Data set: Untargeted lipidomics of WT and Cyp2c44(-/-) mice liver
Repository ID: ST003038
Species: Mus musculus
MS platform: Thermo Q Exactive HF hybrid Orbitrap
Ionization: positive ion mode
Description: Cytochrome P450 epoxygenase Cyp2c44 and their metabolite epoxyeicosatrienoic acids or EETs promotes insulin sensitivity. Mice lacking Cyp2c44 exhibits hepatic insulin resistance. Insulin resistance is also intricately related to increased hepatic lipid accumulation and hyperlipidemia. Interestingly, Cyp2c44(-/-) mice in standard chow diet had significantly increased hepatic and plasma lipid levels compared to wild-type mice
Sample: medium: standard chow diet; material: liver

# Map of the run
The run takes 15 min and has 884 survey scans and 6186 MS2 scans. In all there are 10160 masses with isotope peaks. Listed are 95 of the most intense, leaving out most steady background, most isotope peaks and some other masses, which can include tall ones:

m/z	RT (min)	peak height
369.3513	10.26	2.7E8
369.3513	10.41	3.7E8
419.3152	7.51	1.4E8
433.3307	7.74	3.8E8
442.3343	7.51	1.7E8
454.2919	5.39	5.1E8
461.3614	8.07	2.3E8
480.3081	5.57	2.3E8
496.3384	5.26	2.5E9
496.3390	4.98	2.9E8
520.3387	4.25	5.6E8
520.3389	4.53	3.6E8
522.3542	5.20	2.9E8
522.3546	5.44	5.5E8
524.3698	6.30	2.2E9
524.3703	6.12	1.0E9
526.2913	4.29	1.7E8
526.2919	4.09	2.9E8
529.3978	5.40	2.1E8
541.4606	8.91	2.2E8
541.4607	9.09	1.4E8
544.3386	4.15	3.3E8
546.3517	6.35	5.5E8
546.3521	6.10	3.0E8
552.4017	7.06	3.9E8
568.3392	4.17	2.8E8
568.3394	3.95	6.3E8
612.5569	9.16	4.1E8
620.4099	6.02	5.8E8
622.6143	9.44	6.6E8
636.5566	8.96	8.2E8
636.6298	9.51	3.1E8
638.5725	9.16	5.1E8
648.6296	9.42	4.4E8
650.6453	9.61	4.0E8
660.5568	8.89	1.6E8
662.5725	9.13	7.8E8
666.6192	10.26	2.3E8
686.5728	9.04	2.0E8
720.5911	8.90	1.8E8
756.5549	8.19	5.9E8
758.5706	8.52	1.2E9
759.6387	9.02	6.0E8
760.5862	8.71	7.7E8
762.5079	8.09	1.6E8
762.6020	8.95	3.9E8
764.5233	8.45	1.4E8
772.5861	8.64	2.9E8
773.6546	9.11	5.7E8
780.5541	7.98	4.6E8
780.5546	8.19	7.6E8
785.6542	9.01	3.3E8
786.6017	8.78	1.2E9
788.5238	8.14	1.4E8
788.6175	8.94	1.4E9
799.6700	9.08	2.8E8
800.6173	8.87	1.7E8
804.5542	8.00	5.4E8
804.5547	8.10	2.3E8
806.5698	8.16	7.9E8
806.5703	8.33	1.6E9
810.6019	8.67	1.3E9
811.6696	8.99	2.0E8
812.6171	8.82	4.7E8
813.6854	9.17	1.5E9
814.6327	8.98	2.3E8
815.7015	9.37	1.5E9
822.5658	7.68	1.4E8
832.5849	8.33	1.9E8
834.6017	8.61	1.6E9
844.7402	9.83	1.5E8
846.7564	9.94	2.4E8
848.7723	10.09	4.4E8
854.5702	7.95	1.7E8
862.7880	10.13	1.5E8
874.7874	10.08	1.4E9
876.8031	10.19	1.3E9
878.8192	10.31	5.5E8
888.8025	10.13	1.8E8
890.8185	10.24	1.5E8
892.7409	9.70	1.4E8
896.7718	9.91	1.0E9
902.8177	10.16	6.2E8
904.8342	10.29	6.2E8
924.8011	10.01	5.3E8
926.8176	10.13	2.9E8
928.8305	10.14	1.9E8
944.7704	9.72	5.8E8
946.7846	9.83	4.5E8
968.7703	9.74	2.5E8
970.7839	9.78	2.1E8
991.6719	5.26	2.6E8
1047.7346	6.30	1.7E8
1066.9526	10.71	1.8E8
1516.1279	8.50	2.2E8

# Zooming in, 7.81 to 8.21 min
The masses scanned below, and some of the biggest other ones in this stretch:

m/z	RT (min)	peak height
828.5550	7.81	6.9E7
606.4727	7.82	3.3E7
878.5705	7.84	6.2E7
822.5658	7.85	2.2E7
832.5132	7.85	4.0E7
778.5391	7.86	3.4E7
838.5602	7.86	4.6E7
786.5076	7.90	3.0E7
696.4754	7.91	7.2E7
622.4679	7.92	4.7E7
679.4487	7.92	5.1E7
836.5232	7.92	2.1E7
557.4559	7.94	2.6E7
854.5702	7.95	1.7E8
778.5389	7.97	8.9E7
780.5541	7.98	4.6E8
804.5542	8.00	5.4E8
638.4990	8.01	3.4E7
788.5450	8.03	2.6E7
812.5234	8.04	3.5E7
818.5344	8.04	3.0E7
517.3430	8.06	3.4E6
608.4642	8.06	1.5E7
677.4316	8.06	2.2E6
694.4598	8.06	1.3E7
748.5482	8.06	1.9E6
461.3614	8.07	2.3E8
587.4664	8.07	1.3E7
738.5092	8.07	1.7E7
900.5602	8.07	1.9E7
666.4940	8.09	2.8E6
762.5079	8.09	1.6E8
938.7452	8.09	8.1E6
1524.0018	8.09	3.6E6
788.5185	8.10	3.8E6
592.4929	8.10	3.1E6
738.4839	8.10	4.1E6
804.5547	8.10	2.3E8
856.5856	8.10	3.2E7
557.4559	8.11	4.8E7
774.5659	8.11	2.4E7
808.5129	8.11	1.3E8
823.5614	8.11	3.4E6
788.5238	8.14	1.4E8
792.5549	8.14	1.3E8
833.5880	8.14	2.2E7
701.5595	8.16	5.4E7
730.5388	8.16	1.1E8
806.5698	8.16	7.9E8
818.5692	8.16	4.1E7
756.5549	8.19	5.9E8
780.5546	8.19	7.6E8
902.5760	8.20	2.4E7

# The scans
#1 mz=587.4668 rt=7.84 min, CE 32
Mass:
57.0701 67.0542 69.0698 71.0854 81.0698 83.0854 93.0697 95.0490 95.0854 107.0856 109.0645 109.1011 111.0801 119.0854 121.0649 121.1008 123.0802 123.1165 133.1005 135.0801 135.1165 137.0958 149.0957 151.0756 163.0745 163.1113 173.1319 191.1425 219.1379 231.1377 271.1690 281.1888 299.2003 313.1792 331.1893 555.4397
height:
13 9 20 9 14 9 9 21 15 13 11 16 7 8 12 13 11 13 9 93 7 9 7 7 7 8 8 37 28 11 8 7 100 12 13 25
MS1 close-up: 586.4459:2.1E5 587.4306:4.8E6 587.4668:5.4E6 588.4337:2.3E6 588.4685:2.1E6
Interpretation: Ion C37H63O5+, likely [M+H]+ of C37H62O5; structure open. (p = 0.88).
Annotated peaks: m/z 57.0701 C4H9+; m/z 67.0542 C5H7+; m/z 69.0698 C5H9+; m/z 71.0854 C5H11+; m/z 81.0698 C6H9+; m/z 83.0854 C6H11+; m/z 93.0697 C7H9+; m/z 95.0490 C6H7O+; m/z 95.0854 C7H11+; m/z 107.0856 C8H11+; m/z 109.0645 C7H9O+; m/z 109.1011 C8H13+; m/z 111.0801 C7H11O+; m/z 119.0854 C9H11+; m/z 121.0649 C8H9O+; m/z 133.1005 C10H13+; m/z 135.0801 C9H11O+; m/z 135.1165 C10H15+; m/z 137.0958 C9H13O+; m/z 149.0957 C10H13O+; m/z 151.0756 C9H11O2+; m/z 163.0745 C10H11O2+; m/z 163.1113 C11H15O+; m/z 173.1319 C13H17+; m/z 191.1425 C13H19O+; m/z 219.1379 C14H19O2+; m/z 231.1377 C15H19O2+; m/z 271.1690 C18H23O2+; m/z 281.1888 C20H25O+; m/z 299.2003 C20H27O2+; m/z 313.1792 C20H25O3+; m/z 331.1893 C20H27O4+; m/z 555.4397 C36H59O4+ (loss of CH4O)

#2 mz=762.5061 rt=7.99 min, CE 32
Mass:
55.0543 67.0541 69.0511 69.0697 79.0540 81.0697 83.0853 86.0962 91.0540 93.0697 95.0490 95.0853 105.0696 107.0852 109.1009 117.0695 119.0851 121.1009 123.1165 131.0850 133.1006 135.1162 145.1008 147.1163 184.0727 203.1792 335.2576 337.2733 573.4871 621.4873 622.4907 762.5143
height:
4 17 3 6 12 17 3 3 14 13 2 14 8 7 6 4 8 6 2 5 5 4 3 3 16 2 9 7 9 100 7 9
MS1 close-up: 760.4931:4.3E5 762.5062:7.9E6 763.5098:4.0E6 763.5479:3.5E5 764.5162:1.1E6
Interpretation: Ion formula C43H73NO8P+; adduct and structure open. (p = 1.00).
Annotated peaks: m/z 55.0543 C4H7+; m/z 67.0541 C5H7+; m/z 69.0697 C5H9+; m/z 79.0540 C6H7+; m/z 81.0697 C6H9+; m/z 91.0540 C7H7+; m/z 93.0697 C7H9+; m/z 95.0853 C7H11+; m/z 105.0696 C8H9+; m/z 107.0852 C8H11+; m/z 109.1009 C8H13+; m/z 117.0695 C9H9+; m/z 119.0851 C9H11+; m/z 131.0850 C10H11+; m/z 133.1006 C10H13+; m/z 184.0727 C5H15NO4P+; m/z 335.2576 C21H35O3+; m/z 337.2733 C21H37O3+; m/z 573.4871 C37H65O4+ (loss of C6H8NO4P); m/z 621.4873 C41H65O4+ (loss of C2H8NO4P); m/z 762.5143 C43H73NO8P+ precursor

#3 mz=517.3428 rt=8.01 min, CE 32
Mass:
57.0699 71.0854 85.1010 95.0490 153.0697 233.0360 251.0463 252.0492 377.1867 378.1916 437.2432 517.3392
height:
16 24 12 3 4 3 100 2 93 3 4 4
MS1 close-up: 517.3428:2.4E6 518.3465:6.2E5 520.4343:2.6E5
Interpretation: By mass alone: 85.1010 C6H13+, 71.0854 C5H11+, 57.0699 C4H9+. Candidate ion formulas, none certain: C33H45N2O3+ 0.33.

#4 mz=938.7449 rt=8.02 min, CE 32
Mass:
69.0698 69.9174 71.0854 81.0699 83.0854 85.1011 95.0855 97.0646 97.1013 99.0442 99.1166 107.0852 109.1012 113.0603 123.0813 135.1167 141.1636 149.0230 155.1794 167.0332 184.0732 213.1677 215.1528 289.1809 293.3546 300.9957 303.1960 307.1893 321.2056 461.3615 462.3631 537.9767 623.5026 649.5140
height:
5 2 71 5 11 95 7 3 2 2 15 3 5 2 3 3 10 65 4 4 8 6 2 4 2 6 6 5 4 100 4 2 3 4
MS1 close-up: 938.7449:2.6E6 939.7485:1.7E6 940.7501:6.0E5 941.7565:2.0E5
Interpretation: Ion C58H100NO8+, likely [2M+NH4]+ of C29H48O4; structure open. (p = 0.87). Likely class: Benzene and substituted derivatives. Another ion of the same compound would help confirm this.
Annotated peaks: m/z 69.0698 C5H9+; m/z 71.0854 C5H11+; m/z 81.0699 C6H9+; m/z 83.0854 C6H11+; m/z 85.1011 C6H13+; m/z 95.0855 C7H11+; m/z 99.1166 C7H15+; m/z 109.1012 C8H13+; m/z 141.1636 C10H21+; m/z 149.0230 C8H5O3+; m/z 303.1960 C19H27O3+; m/z 307.1893 C18H27O4+; m/z 461.3615 C29H49O4+

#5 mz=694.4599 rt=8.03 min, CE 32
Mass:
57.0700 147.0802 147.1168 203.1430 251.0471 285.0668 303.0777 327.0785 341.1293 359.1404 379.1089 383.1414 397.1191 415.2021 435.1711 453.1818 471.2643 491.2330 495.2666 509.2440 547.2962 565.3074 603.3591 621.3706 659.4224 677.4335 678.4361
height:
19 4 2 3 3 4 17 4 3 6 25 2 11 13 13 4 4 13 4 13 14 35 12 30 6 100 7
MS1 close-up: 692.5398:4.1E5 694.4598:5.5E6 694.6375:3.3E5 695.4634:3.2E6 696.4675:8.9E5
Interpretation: Tentative composition C42H65NO5P+. (p = 0.63).
Annotated peaks: m/z 57.0700 C4H9+; m/z 147.0802 C10H11O+; m/z 303.0777 C16H16O4P+; m/z 397.1191 C22H22O5P+; m/z 415.2021 C24H32O4P+; m/z 495.2666 C30H40O4P+ (loss of C12H25NO); m/z 509.2440 C30H38O5P+ (loss of C12H27N); m/z 565.3074 C34H46O5P+ (loss of C8H19N); m/z 621.3706 C38H54O5P+ (loss of C4H11N); m/z 659.4224 C42H60O4P+ (loss of H2O + NH3); m/z 677.4335 C42H62O5P+ (loss of NH3)

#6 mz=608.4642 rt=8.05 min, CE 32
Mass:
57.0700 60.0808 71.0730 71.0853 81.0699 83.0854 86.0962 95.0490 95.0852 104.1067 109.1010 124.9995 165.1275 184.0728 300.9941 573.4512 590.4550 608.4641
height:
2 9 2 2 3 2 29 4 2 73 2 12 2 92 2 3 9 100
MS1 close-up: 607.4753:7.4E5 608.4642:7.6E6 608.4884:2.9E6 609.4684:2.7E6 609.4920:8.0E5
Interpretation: [M+H]+ of LPC 24:0, C32H66NO7P (rule-based lipid annotation). Branching and the place of the chain on the backbone are not determined.
Annotated peaks: m/z 60.0808 C3H10N+; m/z 86.0962 C5H12N+; m/z 95.0490 C6H7O+; m/z 104.1067 C5H14NO+; m/z 124.9995 C2H6O4P+; m/z 184.0728 C5H15NO4P+; m/z 590.4550 C32H65NO6P+ (loss of H2O); m/z 608.4641 C32H67NO7P+ precursor

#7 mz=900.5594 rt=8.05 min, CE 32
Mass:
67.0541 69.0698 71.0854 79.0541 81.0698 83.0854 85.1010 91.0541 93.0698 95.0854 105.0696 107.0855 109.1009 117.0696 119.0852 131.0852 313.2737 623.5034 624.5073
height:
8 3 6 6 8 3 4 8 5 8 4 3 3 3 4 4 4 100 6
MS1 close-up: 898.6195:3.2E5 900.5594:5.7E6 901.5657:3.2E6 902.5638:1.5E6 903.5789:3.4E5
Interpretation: phosphatidylinositol; PI 38:6; C47H79O13P; [M+NH4]+. Sum composition; the individual chains are not resolved.
Annotated peaks: m/z 67.0541 C5H7+; m/z 71.0854 C5H11+; m/z 79.0541 C6H7+; m/z 81.0698 C6H9+; m/z 91.0541 C7H7+; m/z 93.0698 C7H9+; m/z 95.0854 C7H11+; m/z 105.0696 C8H9+; m/z 131.0852 C10H11+; m/z 313.2737 C19H37O3+

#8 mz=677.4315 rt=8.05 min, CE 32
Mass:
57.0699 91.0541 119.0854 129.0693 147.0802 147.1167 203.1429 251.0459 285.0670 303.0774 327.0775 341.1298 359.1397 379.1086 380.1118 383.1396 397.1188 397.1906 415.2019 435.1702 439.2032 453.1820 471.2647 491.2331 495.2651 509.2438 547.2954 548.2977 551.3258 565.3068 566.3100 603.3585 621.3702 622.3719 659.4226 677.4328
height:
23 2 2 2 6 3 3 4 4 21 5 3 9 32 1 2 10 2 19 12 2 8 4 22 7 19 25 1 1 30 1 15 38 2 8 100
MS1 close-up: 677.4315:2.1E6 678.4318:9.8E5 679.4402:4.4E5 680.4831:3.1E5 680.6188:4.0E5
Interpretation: Appears at about the same time as scan 5, which has this ion among its fragments, so it may be a piece formed before the scan. From this scan alone: Neutral losses: H2O to 659.4226, C4H8 to 621.3702. By mass alone: 147.1167 C11H15+, 129.0693 C10H9+, 119.0854 C9H11+, 57.0699 C4H9+. Candidate ion formulas, none certain: C42H62O5P+ 0.28.

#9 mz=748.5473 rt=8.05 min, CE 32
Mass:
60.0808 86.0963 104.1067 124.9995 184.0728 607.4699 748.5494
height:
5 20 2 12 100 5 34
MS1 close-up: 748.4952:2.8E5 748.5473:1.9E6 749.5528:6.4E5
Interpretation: Probably PC 32:1;O, C40H78NO9P, as [M+H]+. (p = 0.80).
Annotated peaks: m/z 60.0808 C3H10N+; m/z 86.0963 C5H12N+; m/z 124.9995 C2H6O4P+; m/z 184.0728 C5H15NO4P+; m/z 607.4699 C33H68O7P+ (loss of C7H11NO2); m/z 748.5494 C40H79NO9P+ precursor

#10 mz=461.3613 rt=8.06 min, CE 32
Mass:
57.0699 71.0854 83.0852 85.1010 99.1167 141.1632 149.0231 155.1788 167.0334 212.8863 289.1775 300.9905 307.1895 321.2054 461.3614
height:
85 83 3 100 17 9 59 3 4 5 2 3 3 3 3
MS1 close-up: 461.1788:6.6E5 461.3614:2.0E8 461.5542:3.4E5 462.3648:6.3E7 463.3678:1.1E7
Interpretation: Comes out with scan 4, and the two masses fit one molecule, C29H48O4, as [2M+NH4]+ there and [M+H]+ here. Tentatively CC(C)CCCCCCCCOC(=O)c1ccccc1C(=O)OCCCCCCCC(C)C or a related isomer (C29H48O4, [M+H]+). (p = 0.51).
Annotated peaks: m/z 57.0699 C4H9+; m/z 71.0854 C5H11+; m/z 85.1010 C6H13+; m/z 99.1167 C7H15+; m/z 141.1632 C10H21+; m/z 149.0231 C8H5O3+; m/z 461.3614 C29H49O4+ precursor
Structure candidates for C29H48O4 [M+H]+, most likely first: CC(C)CCCCCCCCOC(=O)c1ccccc1C(=O)OCCCCCCCC(C)C, p=0.08; 1-O-decyl 2-O-undecyl benzene-1,2-dicarboxylate, CCCCCCCCCCCOC(=O)c1ccccc1C(=O)OCCCCCCCCCC, p=0.08; CC(C)CCCCCCCCCCOC(=O)c1ccccc1C(=O)OCCCCCC(C)C, p=0.05; 1-O-decyl 2-O-(9-methyldecyl) benzene-1,2-dicarboxylate, CCCCCCCCCCOC(=O)c1ccccc1C(=O)OCCCCCCCCC(C)C, p=0.04; 2-O-(8-methylnonyl) 1-O-undecyl benzene-1,2-dicarboxylate, CCCCCCCCCCCOC(=O)c1ccccc1C(=O)OCCCCCCCC(C)C, p=0.03; something else, p=0.72

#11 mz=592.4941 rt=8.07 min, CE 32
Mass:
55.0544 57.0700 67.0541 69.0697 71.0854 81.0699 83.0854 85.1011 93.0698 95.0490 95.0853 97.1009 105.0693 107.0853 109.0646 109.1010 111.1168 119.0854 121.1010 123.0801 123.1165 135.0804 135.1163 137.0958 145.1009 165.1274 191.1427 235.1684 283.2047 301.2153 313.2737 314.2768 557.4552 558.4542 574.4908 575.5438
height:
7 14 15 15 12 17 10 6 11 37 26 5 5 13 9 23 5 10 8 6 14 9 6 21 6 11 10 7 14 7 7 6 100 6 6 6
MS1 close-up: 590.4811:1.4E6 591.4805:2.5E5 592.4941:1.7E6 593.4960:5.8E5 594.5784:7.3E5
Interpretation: Ion C36H66NO5+, likely [M+NH4]+ of C36H62O5; structure open. (p = 0.97).
Annotated peaks: m/z 55.0544 C4H7+; m/z 57.0700 C4H9+; m/z 67.0541 C5H7+; m/z 69.0697 C5H9+; m/z 71.0854 C5H11+; m/z 81.0699 C6H9+; m/z 83.0854 C6H11+; m/z 85.1011 C6H13+; m/z 93.0698 C7H9+; m/z 95.0490 C6H7O+; m/z 95.0853 C7H11+; m/z 97.1009 C7H13+; m/z 105.0693 C8H9+; m/z 107.0853 C8H11+; m/z 109.0646 C7H9O+; m/z 109.1010 C8H13+; m/z 111.1168 C8H15+; m/z 119.0854 C9H11+; m/z 135.0804 C9H11O+; m/z 135.1163 C10H15+; m/z 137.0958 C9H13O+; m/z 145.1009 C11H13+; m/z 165.1274 C11H17O+; m/z 191.1427 C13H19O+; m/z 235.1684 C15H23O2+; m/z 283.2047 C20H27O+; m/z 301.2153 C20H29O2+; m/z 313.2737 C19H37O3+; m/z 557.4552 C36H61O4+ (loss of H2O + NH3); m/z 558.4542 C35H60NO4+

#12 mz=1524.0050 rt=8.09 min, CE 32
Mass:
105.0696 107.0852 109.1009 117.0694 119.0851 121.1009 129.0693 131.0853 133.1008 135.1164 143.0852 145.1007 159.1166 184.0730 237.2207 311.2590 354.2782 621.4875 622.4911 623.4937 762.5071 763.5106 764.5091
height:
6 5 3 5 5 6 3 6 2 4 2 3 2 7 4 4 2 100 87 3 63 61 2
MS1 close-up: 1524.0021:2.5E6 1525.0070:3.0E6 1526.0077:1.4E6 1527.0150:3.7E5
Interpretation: Ion formula C86H145N2O16P2+; adduct and structure open. Another ion of the same compound would help confirm this. Much of the strong signal is not assigned to this ion.

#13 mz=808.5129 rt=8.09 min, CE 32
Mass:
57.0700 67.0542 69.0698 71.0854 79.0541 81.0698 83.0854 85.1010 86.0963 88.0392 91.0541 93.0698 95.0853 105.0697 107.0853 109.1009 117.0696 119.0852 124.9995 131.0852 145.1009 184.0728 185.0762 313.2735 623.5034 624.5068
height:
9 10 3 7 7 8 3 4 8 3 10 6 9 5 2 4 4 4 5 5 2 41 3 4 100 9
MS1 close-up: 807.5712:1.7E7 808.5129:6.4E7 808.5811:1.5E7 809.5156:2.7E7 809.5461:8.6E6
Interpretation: Lipid: PS 38:6 (C44H74NO10P, [M+H]+).
Annotated peaks: m/z 57.0700 C4H9+; m/z 67.0542 C5H7+; m/z 71.0854 C5H11+; m/z 79.0541 C6H7+; m/z 81.0698 C6H9+; m/z 85.1010 C6H13+; m/z 91.0541 C7H7+; m/z 93.0698 C7H9+; m/z 95.0853 C7H11+; m/z 105.0697 C8H9+; m/z 109.1009 C8H13+; m/z 117.0696 C9H9+; m/z 131.0852 C10H11+; m/z 313.2735 C19H37O3+

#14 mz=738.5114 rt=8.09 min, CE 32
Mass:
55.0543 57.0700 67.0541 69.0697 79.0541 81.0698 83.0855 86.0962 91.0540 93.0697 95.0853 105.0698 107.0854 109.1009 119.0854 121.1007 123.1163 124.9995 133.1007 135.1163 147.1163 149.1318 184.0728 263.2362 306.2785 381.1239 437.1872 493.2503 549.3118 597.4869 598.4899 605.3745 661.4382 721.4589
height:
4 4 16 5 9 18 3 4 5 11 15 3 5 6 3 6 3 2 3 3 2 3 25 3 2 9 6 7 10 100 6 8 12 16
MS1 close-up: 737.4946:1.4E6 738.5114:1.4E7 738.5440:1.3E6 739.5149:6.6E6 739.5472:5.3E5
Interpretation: Tentative composition C41H73NO8P+. (p = 0.74).
Annotated peaks: m/z 57.0700 C4H9+; m/z 67.0541 C5H7+; m/z 69.0697 C5H9+; m/z 79.0541 C6H7+; m/z 81.0698 C6H9+; m/z 91.0540 C7H7+; m/z 93.0697 C7H9+; m/z 95.0853 C7H11+; m/z 107.0854 C8H11+; m/z 109.1009 C8H13+; m/z 184.0728 C5H15NO4P+; m/z 381.1239 C22H22O4P+; m/z 597.4869 C39H65O4+ (loss of C2H8NO4P)

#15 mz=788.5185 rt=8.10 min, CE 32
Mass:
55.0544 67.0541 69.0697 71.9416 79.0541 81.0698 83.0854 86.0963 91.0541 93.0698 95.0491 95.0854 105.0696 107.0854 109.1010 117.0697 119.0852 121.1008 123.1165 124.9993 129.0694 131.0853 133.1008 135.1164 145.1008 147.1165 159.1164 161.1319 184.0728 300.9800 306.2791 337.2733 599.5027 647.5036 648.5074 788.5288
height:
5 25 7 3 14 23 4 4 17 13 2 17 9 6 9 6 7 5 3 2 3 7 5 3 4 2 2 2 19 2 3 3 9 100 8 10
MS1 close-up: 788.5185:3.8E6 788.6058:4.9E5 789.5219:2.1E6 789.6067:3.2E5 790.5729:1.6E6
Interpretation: Ion formula C45H75NO8P+; adduct and structure open. (p = 1.00).
Annotated peaks: m/z 55.0544 C4H7+; m/z 67.0541 C5H7+; m/z 69.0697 C5H9+; m/z 79.0541 C6H7+; m/z 81.0698 C6H9+; m/z 91.0541 C7H7+; m/z 93.0698 C7H9+; m/z 95.0854 C7H11+; m/z 105.0696 C8H9+; m/z 107.0854 C8H11+; m/z 109.1010 C8H13+; m/z 117.0697 C9H9+; m/z 119.0852 C9H11+; m/z 131.0853 C10H11+; m/z 133.1008 C10H13+; m/z 184.0728 C5H15NO4P+; m/z 599.5027 C39H67O4+ (loss of C6H8NO4P); m/z 647.5036 C43H67O4+ (loss of C2H8NO4P); m/z 788.5288 C45H75NO8P+ precursor

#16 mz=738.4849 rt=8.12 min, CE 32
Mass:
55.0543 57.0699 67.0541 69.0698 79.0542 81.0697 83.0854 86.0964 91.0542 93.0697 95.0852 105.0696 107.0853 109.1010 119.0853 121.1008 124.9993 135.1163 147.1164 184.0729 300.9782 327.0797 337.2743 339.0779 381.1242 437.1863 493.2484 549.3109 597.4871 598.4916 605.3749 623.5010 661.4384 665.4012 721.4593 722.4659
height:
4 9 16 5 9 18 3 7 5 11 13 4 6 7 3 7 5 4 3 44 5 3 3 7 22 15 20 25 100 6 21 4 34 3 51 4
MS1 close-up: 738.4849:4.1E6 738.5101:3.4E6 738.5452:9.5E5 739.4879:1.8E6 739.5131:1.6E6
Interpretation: Neutral losses: NH3 to 721.4593. By mass alone: 109.1010 C8H13+, 107.0853 C8H11+, 95.0852 C7H11+, 93.0697 C7H9+, 91.0542 C7H7+, 86.0964 C5H12N+, 81.0697 C6H9+, 79.0542 C6H7+, 69.0698 C5H9+, 67.0541 C5H7+, 57.0699 C4H9+. Candidate ion formulas, none certain: C44H69NO6P+ 0.15; C46H64N3O5+ 0.11. The spectrum may be mixed.

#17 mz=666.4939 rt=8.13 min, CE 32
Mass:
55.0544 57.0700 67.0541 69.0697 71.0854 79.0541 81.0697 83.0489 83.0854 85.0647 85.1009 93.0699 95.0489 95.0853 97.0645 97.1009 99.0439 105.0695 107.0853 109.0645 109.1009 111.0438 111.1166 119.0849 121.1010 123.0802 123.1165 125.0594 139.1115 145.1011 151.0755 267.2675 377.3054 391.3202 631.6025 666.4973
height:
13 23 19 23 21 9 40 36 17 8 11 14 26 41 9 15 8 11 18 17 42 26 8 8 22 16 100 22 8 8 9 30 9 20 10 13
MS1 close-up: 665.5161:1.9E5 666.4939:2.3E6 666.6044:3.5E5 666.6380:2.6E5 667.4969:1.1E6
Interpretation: Ion C38H68NO8+, likely [M+NH4]+ of C38H64O8; structure open. (p = 0.90).
Annotated peaks: m/z 55.0544 C4H7+; m/z 57.0700 C4H9+; m/z 67.0541 C5H7+; m/z 69.0697 C5H9+; m/z 71.0854 C5H11+; m/z 79.0541 C6H7+; m/z 81.0697 C6H9+; m/z 83.0489 C5H7O+; m/z 83.0854 C6H11+; m/z 85.0647 C5H9O+; m/z 85.1009 C6H13+; m/z 93.0699 C7H9+; m/z 95.0489 C6H7O+; m/z 95.0853 C7H11+; m/z 97.0645 C6H9O+; m/z 97.1009 C7H13+; m/z 99.0439 C5H7O2+; m/z 105.0695 C8H9+; m/z 107.0853 C8H11+; m/z 109.0645 C7H9O+; m/z 109.1009 C8H13+; m/z 111.0438 C6H7O2+; m/z 111.1166 C8H15+; m/z 119.0849 C9H11+; m/z 125.0594 C7H9O2+; m/z 139.1115 C9H15O+; m/z 145.1011 C11H13+; m/z 151.0755 C9H11O2+; m/z 267.2675 C18H35O+; m/z 377.3054 C24H41O3+; m/z 391.3202 C25H43O3+; m/z 666.4973 C38H68NO8+ precursor

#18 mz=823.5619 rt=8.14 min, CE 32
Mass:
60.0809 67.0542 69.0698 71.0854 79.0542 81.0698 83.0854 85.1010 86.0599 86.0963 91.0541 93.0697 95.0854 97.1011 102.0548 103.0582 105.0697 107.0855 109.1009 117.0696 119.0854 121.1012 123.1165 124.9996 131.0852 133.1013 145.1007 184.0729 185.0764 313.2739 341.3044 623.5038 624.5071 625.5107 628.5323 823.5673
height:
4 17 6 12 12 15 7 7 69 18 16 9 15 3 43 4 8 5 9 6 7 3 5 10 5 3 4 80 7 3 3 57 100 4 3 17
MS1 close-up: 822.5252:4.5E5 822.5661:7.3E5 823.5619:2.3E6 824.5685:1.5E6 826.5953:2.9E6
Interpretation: Probably PC 38:6;O, C46H80NO9P, as [M+H]+. What was isolated is the M+1 isotope of that ion. (p = 0.74)

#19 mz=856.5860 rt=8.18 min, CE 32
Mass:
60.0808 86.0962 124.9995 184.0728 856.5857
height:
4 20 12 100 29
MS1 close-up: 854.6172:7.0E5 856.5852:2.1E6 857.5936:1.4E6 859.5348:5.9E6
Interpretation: phosphatidylcholine; PC 42:9; C50H82NO8P; [M+H]+. Only the total of carbons and double bonds is known.
Annotated peaks: m/z 60.0808 C3H10N+; m/z 86.0962 C5H12N+; m/z 124.9995 C2H6O4P+; m/z 184.0728 C5H15NO4P+; m/z 856.5857 C50H83NO8P+ precursor

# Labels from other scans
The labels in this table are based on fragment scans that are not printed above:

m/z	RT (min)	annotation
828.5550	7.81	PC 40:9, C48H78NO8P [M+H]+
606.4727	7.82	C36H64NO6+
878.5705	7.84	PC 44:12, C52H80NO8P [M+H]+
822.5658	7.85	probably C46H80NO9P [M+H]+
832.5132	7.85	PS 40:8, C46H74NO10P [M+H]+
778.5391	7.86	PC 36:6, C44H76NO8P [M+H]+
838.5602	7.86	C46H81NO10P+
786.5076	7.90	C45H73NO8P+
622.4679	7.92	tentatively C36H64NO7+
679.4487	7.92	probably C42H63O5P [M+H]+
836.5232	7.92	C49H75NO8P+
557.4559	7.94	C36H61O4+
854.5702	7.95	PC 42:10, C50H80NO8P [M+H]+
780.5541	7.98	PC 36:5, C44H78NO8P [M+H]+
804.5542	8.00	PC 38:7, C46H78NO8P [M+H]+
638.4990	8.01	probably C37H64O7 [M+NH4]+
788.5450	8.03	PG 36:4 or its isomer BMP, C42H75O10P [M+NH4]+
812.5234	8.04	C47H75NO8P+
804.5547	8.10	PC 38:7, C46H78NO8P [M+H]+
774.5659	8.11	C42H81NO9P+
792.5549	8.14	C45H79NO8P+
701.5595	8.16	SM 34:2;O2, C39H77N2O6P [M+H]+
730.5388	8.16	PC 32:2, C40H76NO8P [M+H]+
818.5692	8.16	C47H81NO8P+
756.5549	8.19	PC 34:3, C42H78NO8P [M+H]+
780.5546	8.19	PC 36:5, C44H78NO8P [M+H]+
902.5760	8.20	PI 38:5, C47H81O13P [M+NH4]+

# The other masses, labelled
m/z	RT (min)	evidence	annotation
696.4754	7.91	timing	probably [M+NH4]+ of the molecule that gives 679.4487 (C42H63O5P)
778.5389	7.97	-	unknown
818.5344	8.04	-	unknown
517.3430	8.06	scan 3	unknown
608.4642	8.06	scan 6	LPC 24:0, C32H66NO7P [M+H]+
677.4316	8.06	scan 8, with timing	probably an in-source fragment of the molecule that gives 694.4598 (tentatively C42H65NO5P+)
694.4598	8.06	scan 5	tentatively C42H65NO5P+
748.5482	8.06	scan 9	likely PC 32:1;O, C40H78NO9P [M+H]+
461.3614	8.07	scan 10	tentatively CC(C)CCCCCCCCOC(=O)c1ccccc1C(=O)OCCCCCCCC(C)C or an isomer, C29H48O4 [M+H]+, usually a lab contaminant
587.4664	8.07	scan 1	probably C37H62O5 [M+H]+
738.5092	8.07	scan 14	tentatively C41H73NO8P+
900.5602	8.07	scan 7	PI 38:6, C47H79O13P [M+NH4]+
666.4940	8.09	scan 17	probably C38H64O8 [M+NH4]+
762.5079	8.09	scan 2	C43H73NO8P+
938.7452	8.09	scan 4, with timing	probably [2M+NH4]+ of the molecule that gives 461.3614 (C29H48O4), usually a lab contaminant
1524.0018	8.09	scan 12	probably C86H145N2O16P2+ (the spectrum may be mixed)
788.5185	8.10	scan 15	C45H75NO8P+
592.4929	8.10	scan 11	probably C36H62O5 [M+NH4]+
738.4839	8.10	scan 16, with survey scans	probably an isotope peak of 736.4905
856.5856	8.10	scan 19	PC 42:9, C50H82NO8P [M+H]+
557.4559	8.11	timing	probably [M+H-H2O]+ of the molecule that gives 592.4929 (C36H62O5)
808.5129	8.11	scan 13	PS 38:6, C44H74NO10P [M+H]+
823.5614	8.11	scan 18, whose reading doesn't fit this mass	unknown
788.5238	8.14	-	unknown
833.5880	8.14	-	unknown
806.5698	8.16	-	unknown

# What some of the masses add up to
- At 7.92 min, 2 masses probably come from one molecule, C42H63O5P: 679.4487 [M+H]+ and 696.4754 [M+NH4]+.
- At 8.07 min, 2 masses probably come from one molecule, tentatively CC(C)CCCCCCCCOC(=O)c1ccccc1C(=O)OCCCCCCCC(C)C or an isomer (C29H48O4), usually a lab contaminant: 461.3614 [M+H]+ and 938.7452 [2M+NH4]+.
- At 8.10 min, 2 masses probably come from one molecule, C36H62O5: 592.4929 [M+NH4]+ and 557.4559 [M+H-H2O]+.